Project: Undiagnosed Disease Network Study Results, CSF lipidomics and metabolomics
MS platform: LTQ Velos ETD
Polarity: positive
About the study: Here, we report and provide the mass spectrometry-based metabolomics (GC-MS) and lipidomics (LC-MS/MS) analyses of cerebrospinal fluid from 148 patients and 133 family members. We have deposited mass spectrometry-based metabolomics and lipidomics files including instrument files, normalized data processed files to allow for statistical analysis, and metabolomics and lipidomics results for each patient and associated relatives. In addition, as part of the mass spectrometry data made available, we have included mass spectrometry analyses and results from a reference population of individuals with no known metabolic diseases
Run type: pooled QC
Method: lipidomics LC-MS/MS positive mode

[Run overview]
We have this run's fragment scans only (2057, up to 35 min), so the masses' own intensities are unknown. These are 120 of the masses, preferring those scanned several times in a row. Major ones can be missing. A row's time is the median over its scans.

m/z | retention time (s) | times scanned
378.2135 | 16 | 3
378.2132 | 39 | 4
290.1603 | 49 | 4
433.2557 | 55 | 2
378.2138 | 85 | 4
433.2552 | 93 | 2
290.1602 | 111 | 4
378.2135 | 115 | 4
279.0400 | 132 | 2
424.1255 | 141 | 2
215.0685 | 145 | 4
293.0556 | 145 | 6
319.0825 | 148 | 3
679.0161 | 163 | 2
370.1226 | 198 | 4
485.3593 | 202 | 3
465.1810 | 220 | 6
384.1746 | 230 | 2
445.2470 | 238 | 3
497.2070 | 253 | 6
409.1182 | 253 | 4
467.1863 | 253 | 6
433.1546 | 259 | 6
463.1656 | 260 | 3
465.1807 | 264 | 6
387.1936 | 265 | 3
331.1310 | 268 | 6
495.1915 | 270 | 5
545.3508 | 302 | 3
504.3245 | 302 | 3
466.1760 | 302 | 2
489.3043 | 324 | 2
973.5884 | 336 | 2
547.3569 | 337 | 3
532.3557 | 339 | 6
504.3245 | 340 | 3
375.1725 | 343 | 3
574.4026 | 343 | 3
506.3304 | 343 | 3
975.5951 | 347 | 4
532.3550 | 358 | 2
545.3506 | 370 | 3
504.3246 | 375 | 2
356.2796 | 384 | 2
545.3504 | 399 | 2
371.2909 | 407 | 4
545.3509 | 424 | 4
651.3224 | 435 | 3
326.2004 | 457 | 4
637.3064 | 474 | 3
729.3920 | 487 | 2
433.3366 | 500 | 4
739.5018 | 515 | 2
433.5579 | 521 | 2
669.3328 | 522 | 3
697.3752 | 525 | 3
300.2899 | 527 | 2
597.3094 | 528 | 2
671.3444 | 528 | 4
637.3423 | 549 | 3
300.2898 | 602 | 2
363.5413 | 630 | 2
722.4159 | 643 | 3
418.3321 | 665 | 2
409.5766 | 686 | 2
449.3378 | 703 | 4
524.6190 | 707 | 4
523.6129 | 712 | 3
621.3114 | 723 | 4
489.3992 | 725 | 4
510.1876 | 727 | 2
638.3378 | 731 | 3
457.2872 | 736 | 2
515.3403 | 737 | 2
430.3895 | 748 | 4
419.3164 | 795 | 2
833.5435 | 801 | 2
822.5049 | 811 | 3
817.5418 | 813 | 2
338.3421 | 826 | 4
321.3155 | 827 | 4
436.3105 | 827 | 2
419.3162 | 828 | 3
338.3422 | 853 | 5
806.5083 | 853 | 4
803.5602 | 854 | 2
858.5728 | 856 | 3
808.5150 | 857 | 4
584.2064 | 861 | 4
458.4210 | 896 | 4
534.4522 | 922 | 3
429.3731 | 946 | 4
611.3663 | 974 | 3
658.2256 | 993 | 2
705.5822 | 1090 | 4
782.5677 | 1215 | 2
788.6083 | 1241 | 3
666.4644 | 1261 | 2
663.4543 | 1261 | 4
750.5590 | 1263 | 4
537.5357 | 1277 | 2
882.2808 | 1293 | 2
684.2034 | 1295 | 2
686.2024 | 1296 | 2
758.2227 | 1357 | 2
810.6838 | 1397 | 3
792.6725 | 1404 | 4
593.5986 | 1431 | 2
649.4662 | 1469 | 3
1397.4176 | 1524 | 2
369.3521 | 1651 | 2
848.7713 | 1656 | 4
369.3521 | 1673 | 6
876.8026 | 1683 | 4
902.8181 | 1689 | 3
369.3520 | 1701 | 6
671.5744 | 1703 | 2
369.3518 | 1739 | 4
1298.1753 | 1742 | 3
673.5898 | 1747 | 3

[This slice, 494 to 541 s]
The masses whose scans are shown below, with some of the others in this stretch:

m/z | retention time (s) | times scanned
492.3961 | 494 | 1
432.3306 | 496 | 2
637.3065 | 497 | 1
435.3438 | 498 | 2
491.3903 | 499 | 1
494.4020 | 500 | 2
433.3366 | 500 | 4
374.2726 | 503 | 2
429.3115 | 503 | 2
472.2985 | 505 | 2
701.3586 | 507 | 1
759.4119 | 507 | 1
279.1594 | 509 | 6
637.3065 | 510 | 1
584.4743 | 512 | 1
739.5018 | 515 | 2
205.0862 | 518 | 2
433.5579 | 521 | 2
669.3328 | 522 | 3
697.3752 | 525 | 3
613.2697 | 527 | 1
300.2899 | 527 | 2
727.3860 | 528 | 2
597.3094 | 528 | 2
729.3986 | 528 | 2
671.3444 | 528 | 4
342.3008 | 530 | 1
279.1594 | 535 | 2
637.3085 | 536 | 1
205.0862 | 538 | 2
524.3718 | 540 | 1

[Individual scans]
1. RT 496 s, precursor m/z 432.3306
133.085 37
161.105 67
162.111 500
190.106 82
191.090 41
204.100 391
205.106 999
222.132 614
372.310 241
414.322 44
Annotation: Mass differences fit C2H4O2 to 372.310.

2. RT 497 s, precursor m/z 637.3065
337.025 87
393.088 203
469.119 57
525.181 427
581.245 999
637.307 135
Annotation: Mass differences fit C4H8 to 581.245. Formula candidates: C29H49O15+ 0.73. If right, neutral C29H48O15, [M+H]+. If C29H49O15+: fragments: 581.245 C25H41O15+, 525.181 C21H33O15+, 469.119 C17H25O15+, 393.088 C11H21O15+.

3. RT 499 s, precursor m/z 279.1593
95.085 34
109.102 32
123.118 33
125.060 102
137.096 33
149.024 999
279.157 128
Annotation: Tentatively Dibutyl phthalate, CCCCOC(=O)c1ccccc1C(=O)OCCCC or a related isomer (C16H22O4, [M+H]+). Confidence 0.51.
Peaks:
- m/z 125.060 C7H9O2+ (loss of C9H14O2)
- m/z 149.024 C8H5O3+ (loss of C8H18O)
- m/z 279.157 C16H23O4+ precursor

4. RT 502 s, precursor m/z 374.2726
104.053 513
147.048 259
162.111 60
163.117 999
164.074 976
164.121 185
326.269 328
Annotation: Tentative composition C20H40NO3S+. Confidence 0.76. Class: Carboxylic acids and derivatives.
Peaks:
- m/z 104.053 C4H10NS+
- m/z 147.048 C6H11O2S+
- m/z 164.074 C6H14NO2S+
- m/z 326.269 C19H36NO3+ (loss of CH4S)
Chance of each structure for C20H39NO3S [M+H]+:
- CCCCCCCCCCCCCC(=O)NC(CCSC)C(=O)OC 17%
- none of these 83%

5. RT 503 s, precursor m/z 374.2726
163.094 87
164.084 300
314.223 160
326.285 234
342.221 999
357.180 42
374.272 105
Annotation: Tentative composition C20H40NO3S+. This scan alone may not settle the call.

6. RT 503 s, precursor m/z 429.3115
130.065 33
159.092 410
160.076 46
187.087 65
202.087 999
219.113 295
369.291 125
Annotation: Ion C26H41N2O3+, likely [M+H]+ of C26H40N2O3; structure open. Confidence 0.99.
Peaks:
- m/z 159.092 C10H11N2+
- m/z 160.076 C10H10NO+
- m/z 187.087 C11H11N2O+
- m/z 202.087 C12H12NO2+
- m/z 219.113 C12H15N2O2+
- m/z 369.291 C24H37N2O+ (loss of C2H4O2)
Chance of each structure for C26H40N2O3 [M+H]+:
- CCCCCCCCCCCCCC(=O)NC(Cc1c[nH]c2ccccc12)C(=O)OC (in silico) 25%
- none of these 75%

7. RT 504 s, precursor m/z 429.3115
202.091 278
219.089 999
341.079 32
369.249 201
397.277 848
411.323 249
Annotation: Composition C26H41N2O3+; not identified further. This scan alone may not settle the call.

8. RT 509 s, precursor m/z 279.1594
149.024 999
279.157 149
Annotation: Tentatively Dibutyl phthalate, CCCCOC(=O)c1ccccc1C(=O)OCCCC or a related isomer (C16H22O4, [M+H]+). Confidence 0.51.
Peaks:
- m/z 149.024 C8H5O3+ (loss of C8H18O)
- m/z 279.157 C16H23O4+ precursor

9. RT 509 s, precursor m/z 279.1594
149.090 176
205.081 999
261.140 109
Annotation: Tentative composition C16H23O4+. Much of the strong signal is not assigned to this ion.

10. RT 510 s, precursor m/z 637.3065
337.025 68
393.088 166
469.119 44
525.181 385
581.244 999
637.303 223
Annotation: Mass differences fit C4H8 to 581.244. Formula candidates: C29H49O15+ 0.75. If right, neutral C29H48O15, [M+H]+. If C29H49O15+: assigned product ions: 581.244 C25H41O15+, 525.181 C21H33O15+, 469.119 C17H25O15+, 393.088 C11H21O15+.

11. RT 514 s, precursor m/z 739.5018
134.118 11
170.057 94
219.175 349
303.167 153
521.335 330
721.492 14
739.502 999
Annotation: Small ions: 170.057 C6H8N3O3+. Formula candidates: C42H67N4O7+ 0.37.

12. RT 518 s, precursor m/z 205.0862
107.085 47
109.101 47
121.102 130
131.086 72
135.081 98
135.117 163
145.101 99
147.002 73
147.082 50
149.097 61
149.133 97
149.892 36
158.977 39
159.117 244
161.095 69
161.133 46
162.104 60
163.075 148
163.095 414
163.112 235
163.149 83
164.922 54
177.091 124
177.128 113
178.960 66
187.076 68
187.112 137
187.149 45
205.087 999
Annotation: Tentative composition C12H13O3+. This scan alone may not settle the call.

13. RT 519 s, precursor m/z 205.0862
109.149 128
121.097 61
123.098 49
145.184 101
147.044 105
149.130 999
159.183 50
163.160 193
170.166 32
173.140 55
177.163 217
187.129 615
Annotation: Tentative composition C12H13O3+. This scan alone may not settle the call. Much of the strong signal is not assigned to this ion.

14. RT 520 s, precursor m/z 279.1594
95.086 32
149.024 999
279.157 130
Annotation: Tentatively Dibutyl phthalate, CCCCOC(=O)c1ccccc1C(=O)OCCCC or a related isomer (C16H22O4, [M+H]+). Confidence 0.51.
Peaks:
- m/z 149.024 C8H5O3+ (loss of C8H18O)
- m/z 279.157 C16H23O4+ precursor

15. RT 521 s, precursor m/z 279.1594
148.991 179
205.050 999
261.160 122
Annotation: Composition C16H23O4+; not identified further. This scan alone may not settle the call. Much of the strong signal is not assigned to this ion.

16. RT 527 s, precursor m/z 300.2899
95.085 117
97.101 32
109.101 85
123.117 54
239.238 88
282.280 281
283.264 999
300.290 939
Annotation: Likely Palmitoylethanolamide, CCCCCCCCCCCCCCCC(=O)NCCO or a close isomer (C18H37NO2, [M+H]+). Confidence 0.75.
Peaks:
- m/z 95.085 C7H11+
- m/z 109.101 C8H13+
- m/z 123.117 C9H15+
- m/z 239.238 C16H31O+ (loss of C2H7NO)
- m/z 282.280 C18H36NO+ (loss of H2O)
- m/z 283.264 C18H35O2+ (loss of NH3)
- m/z 300.290 C18H38NO2+ precursor

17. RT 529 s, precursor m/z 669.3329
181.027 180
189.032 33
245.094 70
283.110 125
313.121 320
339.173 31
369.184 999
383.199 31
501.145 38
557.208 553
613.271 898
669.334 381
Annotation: Mass differences fit C4H8 to 613.271. Formula candidates: C34H55O9P2+ 0.19.

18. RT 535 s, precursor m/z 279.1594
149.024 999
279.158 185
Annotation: Tentatively Dibutyl phthalate, CCCCOC(=O)c1ccccc1C(=O)OCCCC or a related isomer (C16H22O4, [M+H]+). Confidence 0.51. Class: Benzene and substituted derivatives.
Peaks:
- m/z 149.024 C8H5O3+ (loss of C8H18O)
- m/z 279.158 C16H23O4+ precursor

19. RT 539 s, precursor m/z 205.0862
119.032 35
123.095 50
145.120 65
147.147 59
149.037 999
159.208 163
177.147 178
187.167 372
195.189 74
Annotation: Tentative composition C12H13O3+. This scan alone may not settle the call. Much of the strong signal is not assigned to this ion.

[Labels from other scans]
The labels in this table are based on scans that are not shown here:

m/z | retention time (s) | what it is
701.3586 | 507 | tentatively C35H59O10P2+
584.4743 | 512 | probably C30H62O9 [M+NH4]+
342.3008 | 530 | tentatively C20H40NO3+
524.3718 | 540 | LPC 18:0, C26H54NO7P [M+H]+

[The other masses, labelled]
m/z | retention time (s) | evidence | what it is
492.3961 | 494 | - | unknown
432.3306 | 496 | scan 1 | unknown
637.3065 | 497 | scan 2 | unknown
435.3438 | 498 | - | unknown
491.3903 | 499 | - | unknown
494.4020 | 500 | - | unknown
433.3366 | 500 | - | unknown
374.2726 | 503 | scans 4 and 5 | tentatively C20H40NO3S+
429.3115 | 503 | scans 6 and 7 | probably C26H40N2O3 [M+H]+
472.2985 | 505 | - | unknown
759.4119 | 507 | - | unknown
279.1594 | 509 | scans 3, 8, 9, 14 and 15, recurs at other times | tentatively Dibutyl phthalate or an isomer, C16H22O4 [M+H]+, usually a lab contaminant (perhaps background, or a peak's tail)
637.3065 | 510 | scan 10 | unknown
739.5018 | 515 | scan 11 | unknown
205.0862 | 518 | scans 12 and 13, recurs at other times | tentatively C12H13O3+ (perhaps background, or a peak's tail)
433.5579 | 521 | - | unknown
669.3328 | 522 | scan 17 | unknown
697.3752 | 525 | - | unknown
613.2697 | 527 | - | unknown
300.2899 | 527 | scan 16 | likely Palmitoylethanolamide or an isomer, C18H37NO2 [M+H]+
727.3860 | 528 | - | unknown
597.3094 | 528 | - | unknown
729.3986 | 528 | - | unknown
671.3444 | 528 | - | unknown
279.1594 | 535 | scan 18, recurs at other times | tentatively Dibutyl phthalate or an isomer, C16H22O4 [M+H]+, usually a lab contaminant (perhaps background, or a peak's tail)
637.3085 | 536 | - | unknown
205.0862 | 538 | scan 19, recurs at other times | tentatively C12H13O3+ (the spectrum may be mixed) (perhaps background, or a peak's tail)